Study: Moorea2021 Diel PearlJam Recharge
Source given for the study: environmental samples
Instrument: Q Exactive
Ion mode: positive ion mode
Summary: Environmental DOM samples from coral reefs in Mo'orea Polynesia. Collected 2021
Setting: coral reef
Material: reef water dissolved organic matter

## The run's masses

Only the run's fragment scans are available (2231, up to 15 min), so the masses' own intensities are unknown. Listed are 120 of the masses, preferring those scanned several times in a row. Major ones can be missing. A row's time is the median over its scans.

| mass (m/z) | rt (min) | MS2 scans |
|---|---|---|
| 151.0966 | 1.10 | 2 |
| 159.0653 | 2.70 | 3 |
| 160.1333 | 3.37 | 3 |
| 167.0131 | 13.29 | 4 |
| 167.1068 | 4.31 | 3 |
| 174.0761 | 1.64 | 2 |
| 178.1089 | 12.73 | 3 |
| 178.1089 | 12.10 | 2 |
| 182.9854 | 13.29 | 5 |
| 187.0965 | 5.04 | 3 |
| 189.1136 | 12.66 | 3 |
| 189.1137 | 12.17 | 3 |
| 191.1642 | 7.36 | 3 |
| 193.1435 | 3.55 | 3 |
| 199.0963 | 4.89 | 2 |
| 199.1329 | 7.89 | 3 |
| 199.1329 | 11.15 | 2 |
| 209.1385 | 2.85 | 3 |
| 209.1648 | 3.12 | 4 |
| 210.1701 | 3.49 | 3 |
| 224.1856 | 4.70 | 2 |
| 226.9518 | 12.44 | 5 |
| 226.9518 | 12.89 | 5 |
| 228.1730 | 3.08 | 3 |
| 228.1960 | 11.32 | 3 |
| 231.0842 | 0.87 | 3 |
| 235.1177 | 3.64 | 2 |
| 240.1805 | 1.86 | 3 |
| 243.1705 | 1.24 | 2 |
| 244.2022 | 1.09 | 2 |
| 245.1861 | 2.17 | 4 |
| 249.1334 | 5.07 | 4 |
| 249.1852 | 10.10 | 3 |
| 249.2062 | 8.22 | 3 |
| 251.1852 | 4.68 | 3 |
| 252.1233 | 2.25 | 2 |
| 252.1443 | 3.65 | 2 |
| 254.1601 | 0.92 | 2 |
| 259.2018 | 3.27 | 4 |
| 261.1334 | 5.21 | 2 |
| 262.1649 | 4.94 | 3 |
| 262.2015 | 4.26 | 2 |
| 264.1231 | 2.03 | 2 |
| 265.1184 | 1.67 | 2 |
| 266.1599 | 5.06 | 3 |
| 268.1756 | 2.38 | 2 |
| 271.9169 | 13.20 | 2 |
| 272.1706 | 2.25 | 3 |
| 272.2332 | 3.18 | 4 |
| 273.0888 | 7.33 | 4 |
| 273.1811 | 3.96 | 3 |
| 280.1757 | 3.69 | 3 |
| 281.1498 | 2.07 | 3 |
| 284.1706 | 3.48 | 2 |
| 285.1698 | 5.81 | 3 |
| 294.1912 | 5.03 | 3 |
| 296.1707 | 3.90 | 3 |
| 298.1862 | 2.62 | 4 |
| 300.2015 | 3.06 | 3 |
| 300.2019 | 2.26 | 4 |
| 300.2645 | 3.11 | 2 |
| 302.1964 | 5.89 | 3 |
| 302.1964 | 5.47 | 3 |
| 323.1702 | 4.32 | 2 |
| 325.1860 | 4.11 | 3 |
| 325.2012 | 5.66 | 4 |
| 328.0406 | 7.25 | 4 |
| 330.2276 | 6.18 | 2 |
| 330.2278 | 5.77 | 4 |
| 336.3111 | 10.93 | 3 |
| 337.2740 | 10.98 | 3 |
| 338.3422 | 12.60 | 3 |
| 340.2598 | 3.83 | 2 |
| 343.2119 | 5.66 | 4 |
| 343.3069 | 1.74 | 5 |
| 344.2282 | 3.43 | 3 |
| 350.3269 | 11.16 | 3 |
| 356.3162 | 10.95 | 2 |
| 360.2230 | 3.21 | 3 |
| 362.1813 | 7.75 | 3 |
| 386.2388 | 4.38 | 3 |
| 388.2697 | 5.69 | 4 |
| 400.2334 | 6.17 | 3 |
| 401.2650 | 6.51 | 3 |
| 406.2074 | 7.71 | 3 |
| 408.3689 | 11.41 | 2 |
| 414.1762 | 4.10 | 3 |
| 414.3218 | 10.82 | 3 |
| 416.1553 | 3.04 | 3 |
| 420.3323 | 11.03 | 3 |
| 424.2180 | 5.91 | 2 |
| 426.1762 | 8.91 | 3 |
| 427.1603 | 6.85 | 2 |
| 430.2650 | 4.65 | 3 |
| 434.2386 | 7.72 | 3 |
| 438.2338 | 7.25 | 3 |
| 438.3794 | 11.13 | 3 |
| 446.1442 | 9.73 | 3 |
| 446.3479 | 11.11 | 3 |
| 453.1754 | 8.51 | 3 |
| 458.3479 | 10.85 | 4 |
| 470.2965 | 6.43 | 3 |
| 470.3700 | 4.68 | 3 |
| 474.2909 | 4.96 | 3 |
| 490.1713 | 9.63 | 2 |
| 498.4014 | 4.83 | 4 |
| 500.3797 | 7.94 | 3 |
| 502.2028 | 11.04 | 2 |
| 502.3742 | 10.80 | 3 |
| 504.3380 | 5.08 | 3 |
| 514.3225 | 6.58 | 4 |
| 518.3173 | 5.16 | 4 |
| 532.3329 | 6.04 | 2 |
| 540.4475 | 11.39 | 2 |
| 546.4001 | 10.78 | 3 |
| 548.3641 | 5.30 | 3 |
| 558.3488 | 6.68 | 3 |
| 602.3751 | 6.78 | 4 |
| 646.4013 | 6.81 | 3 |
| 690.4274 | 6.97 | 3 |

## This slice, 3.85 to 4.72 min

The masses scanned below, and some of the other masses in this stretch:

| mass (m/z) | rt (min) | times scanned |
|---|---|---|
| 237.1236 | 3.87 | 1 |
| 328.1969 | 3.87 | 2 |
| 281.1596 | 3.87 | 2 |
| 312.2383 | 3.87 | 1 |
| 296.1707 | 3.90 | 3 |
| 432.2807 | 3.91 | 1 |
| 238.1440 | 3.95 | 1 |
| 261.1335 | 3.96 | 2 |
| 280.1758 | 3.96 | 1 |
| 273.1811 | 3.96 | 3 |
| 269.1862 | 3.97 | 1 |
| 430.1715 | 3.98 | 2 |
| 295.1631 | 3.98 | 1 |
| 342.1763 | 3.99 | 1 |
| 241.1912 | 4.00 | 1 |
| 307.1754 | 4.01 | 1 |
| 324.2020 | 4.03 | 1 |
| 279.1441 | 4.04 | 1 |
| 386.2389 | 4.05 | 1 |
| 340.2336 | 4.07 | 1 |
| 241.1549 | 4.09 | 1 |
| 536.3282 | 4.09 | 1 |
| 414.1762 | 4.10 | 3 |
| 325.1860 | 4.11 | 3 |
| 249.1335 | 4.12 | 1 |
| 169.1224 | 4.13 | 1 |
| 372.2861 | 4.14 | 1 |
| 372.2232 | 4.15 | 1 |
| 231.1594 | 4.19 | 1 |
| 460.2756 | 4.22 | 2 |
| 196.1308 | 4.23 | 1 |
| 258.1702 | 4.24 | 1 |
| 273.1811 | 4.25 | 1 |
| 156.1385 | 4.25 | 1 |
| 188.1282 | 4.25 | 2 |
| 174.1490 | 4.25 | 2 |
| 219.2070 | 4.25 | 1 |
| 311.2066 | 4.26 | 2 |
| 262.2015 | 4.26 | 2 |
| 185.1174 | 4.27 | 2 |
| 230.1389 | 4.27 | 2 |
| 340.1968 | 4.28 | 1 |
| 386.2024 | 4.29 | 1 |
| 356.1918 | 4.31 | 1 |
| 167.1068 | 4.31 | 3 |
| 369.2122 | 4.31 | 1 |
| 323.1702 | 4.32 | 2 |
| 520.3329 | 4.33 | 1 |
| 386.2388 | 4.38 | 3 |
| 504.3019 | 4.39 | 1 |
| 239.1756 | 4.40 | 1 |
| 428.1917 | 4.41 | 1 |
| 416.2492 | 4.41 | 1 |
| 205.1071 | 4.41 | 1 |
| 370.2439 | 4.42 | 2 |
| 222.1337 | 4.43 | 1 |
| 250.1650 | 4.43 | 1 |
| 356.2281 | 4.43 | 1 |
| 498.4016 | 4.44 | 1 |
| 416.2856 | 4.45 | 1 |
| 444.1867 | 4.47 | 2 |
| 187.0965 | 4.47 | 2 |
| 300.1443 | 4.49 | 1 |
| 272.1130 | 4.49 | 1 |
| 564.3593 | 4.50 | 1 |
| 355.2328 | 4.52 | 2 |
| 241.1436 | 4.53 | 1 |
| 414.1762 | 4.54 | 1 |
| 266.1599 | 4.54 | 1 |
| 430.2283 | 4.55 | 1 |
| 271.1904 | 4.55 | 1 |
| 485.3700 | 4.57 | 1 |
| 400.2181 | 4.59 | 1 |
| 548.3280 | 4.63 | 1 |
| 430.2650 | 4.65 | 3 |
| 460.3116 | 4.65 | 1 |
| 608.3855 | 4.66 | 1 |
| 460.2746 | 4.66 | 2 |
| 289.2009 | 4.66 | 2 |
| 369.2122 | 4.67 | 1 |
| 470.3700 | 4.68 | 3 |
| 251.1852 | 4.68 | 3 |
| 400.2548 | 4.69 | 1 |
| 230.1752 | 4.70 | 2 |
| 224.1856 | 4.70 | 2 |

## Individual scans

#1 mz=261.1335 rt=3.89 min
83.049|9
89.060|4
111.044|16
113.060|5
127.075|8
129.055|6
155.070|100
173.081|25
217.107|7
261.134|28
Reads as magnesium adduct ion (MgC12H19N3O2+). (p = 0.65)

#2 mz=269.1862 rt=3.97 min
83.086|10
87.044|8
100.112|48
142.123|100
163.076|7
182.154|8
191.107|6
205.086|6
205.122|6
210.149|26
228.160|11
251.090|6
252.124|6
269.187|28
Best ion formula, uncertain: C14H25N2O3+. A better scan would help confirm this. (p = 0.74)

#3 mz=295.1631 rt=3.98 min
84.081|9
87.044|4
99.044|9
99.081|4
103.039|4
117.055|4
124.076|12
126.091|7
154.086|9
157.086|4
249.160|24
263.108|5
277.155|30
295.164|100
Ion formula C13H24N2NaO4+; adduct and structure open. This ion alone may not settle the call. (p = 0.97)

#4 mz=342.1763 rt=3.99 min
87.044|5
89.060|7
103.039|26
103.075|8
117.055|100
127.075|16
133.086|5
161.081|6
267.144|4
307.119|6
Tentatively COC(=O)COCCOCCOCCOCCOCC(=O)O or a related isomer (C13H24O9, [M+NH4]+). (p = 0.50).
Structure candidates for C13H24O9 [M+NH4]+, most likely first:
- COC(=O)COCCOCCOCCOCCOCC(=O)O: 0.24
- other: 0.76

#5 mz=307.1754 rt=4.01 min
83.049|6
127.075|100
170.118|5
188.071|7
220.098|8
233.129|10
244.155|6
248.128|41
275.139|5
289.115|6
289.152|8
Best ion formula, uncertain: C14H27O7+. This ion alone may not settle the call. (p = 0.76)

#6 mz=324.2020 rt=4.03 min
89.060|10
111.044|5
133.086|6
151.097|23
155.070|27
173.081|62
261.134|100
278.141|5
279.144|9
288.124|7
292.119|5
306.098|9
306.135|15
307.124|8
Tentatively 6-[2-[2-(2-ethoxyethoxy)ethoxy]ethoxy]-6-oxohexanoic acid, CCOCCOCCOCCOC(=O)CCCCC(=O)O or a related isomer (C14H26O7, [M+NH4]+). (p = 0.50)

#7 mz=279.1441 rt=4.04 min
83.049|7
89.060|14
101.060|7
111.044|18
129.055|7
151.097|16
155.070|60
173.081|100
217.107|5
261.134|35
Mass differences fit H2O to 261.134. Tentatively O=C(CCCCC(=O)OCCOCCO)OCCO or a related isomer (C12H22O7, [M+H]+). (p = 0.52). Likely class: Fatty Acyls.
Structure candidates for C12H22O7 [M+H]+, most likely first:
- O=C(CCCCC(=O)OCCOCCO)OCCO: 0.27
- 6-[2-[2-(2-hydroxyethoxy)ethoxy]ethoxy]-6-oxohexanoic acid, O=C(O)CCCCC(=O)OCCOCCOCCO: 0.03
- other: 0.70

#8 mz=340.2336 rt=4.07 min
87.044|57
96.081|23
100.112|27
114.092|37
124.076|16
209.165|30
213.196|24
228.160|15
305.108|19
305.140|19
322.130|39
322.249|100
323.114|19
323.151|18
Low-mass fragments fit 124.076 C7H10NO+, 114.092 C6H12NO+, 100.112 C6H14N+, 96.081 C6H10N+, 87.044 C4H7O2+.

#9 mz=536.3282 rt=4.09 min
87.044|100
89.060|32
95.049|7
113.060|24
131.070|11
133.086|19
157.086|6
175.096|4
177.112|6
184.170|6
Likely formula C22H46O13 ([M+NH4]+, ion C22H50NO13+). (p = 0.83)

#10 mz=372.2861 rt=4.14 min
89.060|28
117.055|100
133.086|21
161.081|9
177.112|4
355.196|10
Likely formula C19H37N3O4 ([M+H]+, ion C19H38N3O4+). (p = 0.95).
Structure candidates for C19H37N3O4 [M+H]+, most likely first:
- COC(=O)CCCCCNC(=O)CCCCCNC(=O)CCCCCN (in silico): 0.10
- other: 0.90

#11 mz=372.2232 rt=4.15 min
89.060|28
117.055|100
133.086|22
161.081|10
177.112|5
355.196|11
Mass differences fit NH3 to 355.196. [M+NH4]+ of C15H30O9, probably COC(=O)COCCOCCOCCOCCOCCOCCO. (p = 0.73).
Structure candidates for C15H30O9 [M+NH4]+, most likely first:
- COC(=O)COCCOCCOCCOCCOCCOCCO: 0.73
- O=C(O)CCOCCOCCOCCOCCOCCOCCO: 0.05
- other: 0.22

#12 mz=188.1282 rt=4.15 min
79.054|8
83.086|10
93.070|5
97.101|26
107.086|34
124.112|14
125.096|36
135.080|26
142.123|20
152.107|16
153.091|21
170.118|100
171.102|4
Mass differences fit H2O to 170.118, H2O + NH3 to 153.091, 2 H2O to 152.107, CH2O2 to 142.123. Tentatively 9-amino-9-oxononanoic acid, NC(=O)CCCCCCCC(=O)O (C9H17NO3, [M+H]+). (p = 0.53).
Structure candidates for C9H17NO3 [M+H]+, most likely first:
- 9-amino-9-oxononanoic acid, NC(=O)CCCCCCCC(=O)O: 0.53
- 8-amino-7-oxononanoic acid, CC(N)C(=O)CCCCCC(=O)O: 0.07
- 8-amino-2-methyl-8-oxooctanoic acid, CC(CCCCCC(N)=O)C(=O)O: 0.05
- other: 0.35

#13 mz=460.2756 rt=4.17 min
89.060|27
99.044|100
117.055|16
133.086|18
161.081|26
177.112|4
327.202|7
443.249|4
Likely formula C19H38O11 ([M+NH4]+, ion C19H42NO11+). (p = 0.88)

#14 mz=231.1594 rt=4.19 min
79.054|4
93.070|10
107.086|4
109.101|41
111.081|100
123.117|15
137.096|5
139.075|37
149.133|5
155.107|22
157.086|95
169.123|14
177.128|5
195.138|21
Likely formula C12H22O4 ([M+H]+, ion C12H23O4+). (p = 1.00)

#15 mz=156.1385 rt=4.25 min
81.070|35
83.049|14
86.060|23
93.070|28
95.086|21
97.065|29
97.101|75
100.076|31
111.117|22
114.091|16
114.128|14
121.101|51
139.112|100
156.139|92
Ion formula C9H18NO+; adduct and structure open. (p = 1.00)

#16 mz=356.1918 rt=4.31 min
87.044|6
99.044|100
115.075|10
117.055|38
Likely formula C14H26O9 ([M+NH4]+, ion C14H30NO9+). (p = 0.92).
Structure candidates for C14H26O9 [M+NH4]+, most likely first:
- O=C(O)CCOCCOCCOCCOCCOCCC(=O)O: 0.46
- other: 0.54

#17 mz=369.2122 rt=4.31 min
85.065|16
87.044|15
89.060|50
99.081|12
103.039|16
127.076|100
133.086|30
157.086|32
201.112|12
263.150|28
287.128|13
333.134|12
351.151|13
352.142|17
Likely formula C16H32O9 ([M+H]+, ion C16H33O9+). (p = 0.94)

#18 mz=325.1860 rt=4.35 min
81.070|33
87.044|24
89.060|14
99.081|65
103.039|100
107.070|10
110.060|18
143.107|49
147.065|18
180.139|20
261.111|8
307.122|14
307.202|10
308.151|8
Likely formula C14H28O8 ([M+H]+, ion C14H29O8+). (p = 0.93)

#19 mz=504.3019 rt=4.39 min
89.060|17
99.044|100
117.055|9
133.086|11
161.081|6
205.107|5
Likely formula C21H42O12 ([M+NH4]+, ion C21H46NO12+). (p = 0.94). Likely class: Carboxylic acids and derivatives.
Structure candidates for C21H42O12 [M+NH4]+, most likely first:
- O=C(O)CCOCCOCCOCCOCCOCCOCCOCCOCCOCCO: 0.26
- O=C(CCOCCOCCOCCOCCOCCOCCOCCOCCO)OCCO (in silico): 0.07
- other: 0.67

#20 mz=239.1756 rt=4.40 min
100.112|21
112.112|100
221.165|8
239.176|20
Likely formula C13H22N2O2 ([M+H]+, ion C13H23N2O2+). (p = 0.87)

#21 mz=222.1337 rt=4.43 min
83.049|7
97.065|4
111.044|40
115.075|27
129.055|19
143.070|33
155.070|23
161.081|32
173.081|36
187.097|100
Ion formula C9H20NO5+; adduct and structure open. (p = 1.00)

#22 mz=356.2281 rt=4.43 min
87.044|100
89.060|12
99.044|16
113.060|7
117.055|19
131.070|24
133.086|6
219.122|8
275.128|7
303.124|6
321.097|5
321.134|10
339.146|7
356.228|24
Likely formula C15H30O8 ([M+NH4]+, ion C15H34NO8+). (p = 0.90)

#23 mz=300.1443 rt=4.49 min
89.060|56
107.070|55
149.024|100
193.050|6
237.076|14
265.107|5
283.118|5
Likely formula C14H18O6 ([M+NH4]+, ion C14H22NO6+). (p = 0.99).
Structure candidates for C14H18O6 [M+NH4]+, most likely first:
- CCOC(=O)c1ccccc1C(=O)OCCOCCO: 0.10
- other: 0.90

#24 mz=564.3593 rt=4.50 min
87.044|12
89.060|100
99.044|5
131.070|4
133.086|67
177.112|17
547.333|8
C24H50O13, seen as [M+NH4]+. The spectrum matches dodecaethylene glycol, OCCOCCOCCOCCOCCOCCOCCOCCOCCOCCOCCOCCO (MSI level 2).

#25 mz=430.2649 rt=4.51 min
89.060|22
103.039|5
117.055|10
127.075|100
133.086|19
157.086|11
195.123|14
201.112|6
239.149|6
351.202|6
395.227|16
Likely formula C18H36O10 ([M+NH4]+, ion C18H40NO10+). (p = 0.96)

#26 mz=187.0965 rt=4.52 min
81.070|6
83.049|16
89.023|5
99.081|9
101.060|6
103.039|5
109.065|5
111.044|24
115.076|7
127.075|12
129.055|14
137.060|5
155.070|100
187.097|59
Ion formula C9H15O4+; adduct and structure open. (p = 0.99)

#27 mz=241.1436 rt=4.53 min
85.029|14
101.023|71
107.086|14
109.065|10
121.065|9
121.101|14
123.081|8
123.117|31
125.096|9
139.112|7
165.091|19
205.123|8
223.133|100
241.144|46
Likely formula C13H20O4 ([M+H]+, ion C13H21O4+). (p = 0.95)

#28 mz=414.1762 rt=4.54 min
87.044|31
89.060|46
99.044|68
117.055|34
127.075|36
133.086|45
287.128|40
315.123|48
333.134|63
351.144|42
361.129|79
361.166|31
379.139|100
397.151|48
Likely formula C19H24O9 ([M+NH4]+, ion C19H28NO9+). (p = 0.95)

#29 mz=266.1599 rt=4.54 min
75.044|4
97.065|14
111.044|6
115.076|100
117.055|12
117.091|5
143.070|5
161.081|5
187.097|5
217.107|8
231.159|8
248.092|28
Likely formula C11H20O6 ([M+NH4]+, ion C11H24NO6+). (p = 0.99)

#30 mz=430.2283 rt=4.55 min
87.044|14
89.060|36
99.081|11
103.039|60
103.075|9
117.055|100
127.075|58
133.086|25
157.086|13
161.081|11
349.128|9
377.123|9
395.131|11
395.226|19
Likely formula C17H32O11 ([M+NH4]+, ion C17H36NO11+). (p = 0.95). Likely class: Carboxylic acids and derivatives.
Structure candidates for C17H32O11 [M+NH4]+, most likely first:
- COC(=O)COCCOCCOCCOCCOCCOCCOCC(=O)O: 0.44
- other: 0.56

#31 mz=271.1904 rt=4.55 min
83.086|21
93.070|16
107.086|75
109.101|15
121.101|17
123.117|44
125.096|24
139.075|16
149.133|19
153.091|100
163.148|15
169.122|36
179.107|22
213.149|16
Level 3: related to the [M+H]+ ion of 11-Hydroxydrim-7-en-6-one, CC1=CC(=O)C2C(C)(C)CCCC2(C)C1CO, with +H2O2 (+34.0055 Da). (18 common, 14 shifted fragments) Formula C15H26O4, [M+H]+. Treat the relationship as a lead only.

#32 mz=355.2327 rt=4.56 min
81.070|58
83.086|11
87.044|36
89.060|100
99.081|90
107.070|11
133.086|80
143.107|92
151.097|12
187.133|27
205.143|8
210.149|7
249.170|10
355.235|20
Likely formula C16H34O8 ([M+H]+, ion C16H35O8+). (p = 0.99). Likely class: Organooxygen compounds.
Structure candidates for C16H34O8 [M+H]+, most likely first:
- CCC(CO)(COCCOCCO)COCCOCCOCCO (in silico): 0.15
- other: 0.85

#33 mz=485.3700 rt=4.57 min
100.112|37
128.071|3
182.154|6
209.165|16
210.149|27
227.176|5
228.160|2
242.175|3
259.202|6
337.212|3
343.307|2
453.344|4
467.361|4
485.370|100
Likely formula C25H48N4O5 ([M+H]+, ion C25H49N4O5+). (p = 0.99)

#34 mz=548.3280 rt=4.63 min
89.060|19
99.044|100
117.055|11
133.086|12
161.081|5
Likely formula C23H46O13 ([M+NH4]+, ion C23H50NO13+). (p = 0.96).
Structure candidates for C23H46O13 [M+NH4]+, most likely first:
- O=C(O)CCOCCOCCOCCOCCOCCOCCOCCOCCOCCOCCO: 0.13
- O=C(CCOCCOCCOCCOCCOCCOCCOCCOCCOCCO)OCCO (in silico): 0.08
- other: 0.79

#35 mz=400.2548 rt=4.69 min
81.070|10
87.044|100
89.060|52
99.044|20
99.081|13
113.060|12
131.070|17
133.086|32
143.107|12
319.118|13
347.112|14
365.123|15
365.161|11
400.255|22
Likely formula C17H34O9 ([M+NH4]+, ion C17H38NO9+). (p = 0.92)

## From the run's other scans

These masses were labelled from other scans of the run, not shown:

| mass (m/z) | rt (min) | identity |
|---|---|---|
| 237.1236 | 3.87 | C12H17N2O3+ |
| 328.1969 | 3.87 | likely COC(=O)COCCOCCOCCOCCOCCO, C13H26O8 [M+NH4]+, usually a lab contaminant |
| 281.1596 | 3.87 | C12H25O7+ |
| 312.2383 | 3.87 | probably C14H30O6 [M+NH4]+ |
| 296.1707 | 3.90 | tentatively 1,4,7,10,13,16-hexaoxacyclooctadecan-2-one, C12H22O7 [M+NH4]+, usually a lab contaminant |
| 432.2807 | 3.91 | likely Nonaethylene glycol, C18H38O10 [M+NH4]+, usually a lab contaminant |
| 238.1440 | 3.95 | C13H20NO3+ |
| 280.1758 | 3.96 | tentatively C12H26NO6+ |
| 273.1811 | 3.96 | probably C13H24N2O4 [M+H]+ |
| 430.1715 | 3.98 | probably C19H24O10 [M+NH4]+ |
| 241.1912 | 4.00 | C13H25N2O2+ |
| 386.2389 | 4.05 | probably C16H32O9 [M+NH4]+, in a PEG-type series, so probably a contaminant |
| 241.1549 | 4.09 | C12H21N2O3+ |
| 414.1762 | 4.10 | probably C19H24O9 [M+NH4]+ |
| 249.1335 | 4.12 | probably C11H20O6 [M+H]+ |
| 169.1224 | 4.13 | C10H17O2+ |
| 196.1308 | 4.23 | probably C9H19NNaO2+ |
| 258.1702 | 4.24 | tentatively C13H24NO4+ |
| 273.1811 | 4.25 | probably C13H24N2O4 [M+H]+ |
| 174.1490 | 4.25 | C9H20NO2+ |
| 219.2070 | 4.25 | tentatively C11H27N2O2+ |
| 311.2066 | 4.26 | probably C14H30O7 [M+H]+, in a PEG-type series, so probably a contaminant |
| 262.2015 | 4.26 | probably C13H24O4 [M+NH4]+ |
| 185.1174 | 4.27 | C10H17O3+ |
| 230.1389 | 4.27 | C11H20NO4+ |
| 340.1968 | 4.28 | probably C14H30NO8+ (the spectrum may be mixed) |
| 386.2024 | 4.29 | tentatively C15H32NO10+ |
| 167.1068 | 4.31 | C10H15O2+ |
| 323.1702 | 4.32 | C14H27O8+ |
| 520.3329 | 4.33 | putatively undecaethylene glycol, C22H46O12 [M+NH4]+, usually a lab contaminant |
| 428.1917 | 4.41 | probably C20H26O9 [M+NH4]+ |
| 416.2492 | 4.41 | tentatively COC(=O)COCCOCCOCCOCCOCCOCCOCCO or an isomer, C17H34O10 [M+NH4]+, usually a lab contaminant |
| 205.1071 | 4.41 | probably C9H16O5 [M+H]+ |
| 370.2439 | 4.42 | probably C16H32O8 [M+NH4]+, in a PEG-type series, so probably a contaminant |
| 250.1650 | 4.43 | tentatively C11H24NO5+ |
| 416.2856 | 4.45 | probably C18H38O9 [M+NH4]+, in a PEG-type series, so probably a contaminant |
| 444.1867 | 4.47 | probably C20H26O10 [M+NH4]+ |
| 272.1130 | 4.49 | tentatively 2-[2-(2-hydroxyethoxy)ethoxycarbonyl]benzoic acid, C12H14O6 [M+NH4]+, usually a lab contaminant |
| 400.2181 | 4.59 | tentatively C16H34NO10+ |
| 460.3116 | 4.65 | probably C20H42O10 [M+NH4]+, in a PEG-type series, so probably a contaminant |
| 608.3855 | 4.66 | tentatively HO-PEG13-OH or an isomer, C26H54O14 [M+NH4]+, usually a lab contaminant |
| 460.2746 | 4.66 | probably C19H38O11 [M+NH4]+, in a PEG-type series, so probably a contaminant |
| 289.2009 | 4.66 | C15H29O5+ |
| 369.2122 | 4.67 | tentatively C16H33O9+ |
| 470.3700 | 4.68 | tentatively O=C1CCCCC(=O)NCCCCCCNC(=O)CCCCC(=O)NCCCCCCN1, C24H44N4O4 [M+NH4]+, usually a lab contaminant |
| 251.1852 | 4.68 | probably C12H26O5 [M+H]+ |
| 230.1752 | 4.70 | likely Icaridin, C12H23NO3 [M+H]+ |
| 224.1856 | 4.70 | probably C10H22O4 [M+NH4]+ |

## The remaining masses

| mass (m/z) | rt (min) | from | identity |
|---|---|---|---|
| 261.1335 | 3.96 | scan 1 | probably a magnesium adduct ion |
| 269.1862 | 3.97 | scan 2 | tentatively C14H25N2O3+ |
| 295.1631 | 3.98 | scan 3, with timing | probably [M+Na]+ of the molecule that gives 273.1811 (C13H24N2O4) |
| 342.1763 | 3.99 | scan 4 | tentatively COC(=O)COCCOCCOCCOCCOCC(=O)O or an isomer, C13H24O9 [M+NH4]+, usually a lab contaminant |
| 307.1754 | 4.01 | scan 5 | tentatively C14H27O7+ |
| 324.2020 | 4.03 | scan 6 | tentatively 6-[2-[2-(2-ethoxyethoxy)ethoxy]ethoxy]-6-oxohexanoic acid or an isomer, C14H26O7 [M+NH4]+, usually a lab contaminant |
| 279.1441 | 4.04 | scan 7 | tentatively O=C(CCCCC(=O)OCCOCCO)OCCO or an isomer, C12H22O7 [M+H]+, usually a lab contaminant |
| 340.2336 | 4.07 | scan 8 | no label |
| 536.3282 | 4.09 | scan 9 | probably C22H46O13 [M+NH4]+ |
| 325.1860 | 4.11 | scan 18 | probably C14H28O8 [M+H]+ |
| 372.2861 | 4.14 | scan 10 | probably C19H37N3O4 [M+H]+ |
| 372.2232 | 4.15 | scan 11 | likely COC(=O)COCCOCCOCCOCCOCCOCCO, C15H30O9 [M+NH4]+, usually a lab contaminant |
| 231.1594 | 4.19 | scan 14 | probably C12H22O4 [M+H]+ |
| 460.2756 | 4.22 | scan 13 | probably C19H38O11 [M+NH4]+, in a PEG-type series, so probably a contaminant |
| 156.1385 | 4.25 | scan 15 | C9H18NO+ |
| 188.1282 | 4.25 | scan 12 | tentatively 9-amino-9-oxononanoic acid, C9H17NO3 [M+H]+ |
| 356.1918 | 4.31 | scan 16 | probably C14H26O9 [M+NH4]+ |
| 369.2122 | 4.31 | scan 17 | probably C16H32O9 [M+H]+ |
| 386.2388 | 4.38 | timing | probably [M+NH4]+ of the molecule that gives 369.2122 (C16H32O9) |
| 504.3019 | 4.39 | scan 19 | probably C21H42O12 [M+NH4]+, in a PEG-type series, so probably a contaminant |
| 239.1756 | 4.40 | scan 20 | probably C13H22N2O2 [M+H]+ |
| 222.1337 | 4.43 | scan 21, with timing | probably [M+NH4]+ of the molecule that gives 205.1071 (C9H16O5) |
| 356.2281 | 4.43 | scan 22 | probably C15H30O8 [M+NH4]+, in a PEG-type series, so probably a contaminant |
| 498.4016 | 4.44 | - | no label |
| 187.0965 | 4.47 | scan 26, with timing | probably [M+H-H2O]+ of the molecule that gives 205.1071 (C9H16O5) |
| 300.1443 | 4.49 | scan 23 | probably C14H18O6 [M+NH4]+ |
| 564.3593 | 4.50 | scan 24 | putatively dodecaethylene glycol, C24H50O13 [M+NH4]+, usually a lab contaminant |
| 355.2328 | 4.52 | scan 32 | probably C16H34O8 [M+H]+, in a PEG-type series, so probably a contaminant |
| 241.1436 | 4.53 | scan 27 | probably C13H20O4 [M+H]+ |
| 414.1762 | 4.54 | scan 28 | probably C19H24O9 [M+NH4]+ |
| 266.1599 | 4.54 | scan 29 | probably C11H20O6 [M+NH4]+ |
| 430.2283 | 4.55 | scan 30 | probably C17H32O11 [M+NH4]+ |
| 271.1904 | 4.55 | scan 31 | probably C15H26O4 [M+H]+ |
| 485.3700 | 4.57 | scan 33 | probably C25H48N4O5 [M+H]+ |
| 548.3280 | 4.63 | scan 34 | probably C23H46O13 [M+NH4]+, in a PEG-type series, so probably a contaminant |
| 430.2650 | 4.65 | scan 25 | probably C18H36O10 [M+NH4]+, in a PEG-type series, so probably a contaminant |
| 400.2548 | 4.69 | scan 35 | probably C17H34O9 [M+NH4]+, in a PEG-type series, so probably a contaminant |

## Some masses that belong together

- At 3.96 min, 2 masses probably come from one molecule, C13H24N2O4: 273.1811 [M+H]+ and 295.1631 [M+Na]+.
- At 4.31 min, 2 masses probably come from one molecule, C16H32O9: 369.2122 [M+H]+ and 386.2388 [M+NH4]+.
- At 4.41 min, 3 masses probably come from one molecule, C9H16O5: 205.1071 [M+H]+, 222.1337 [M+NH4]+ and 187.0965 [M+H-H2O]+.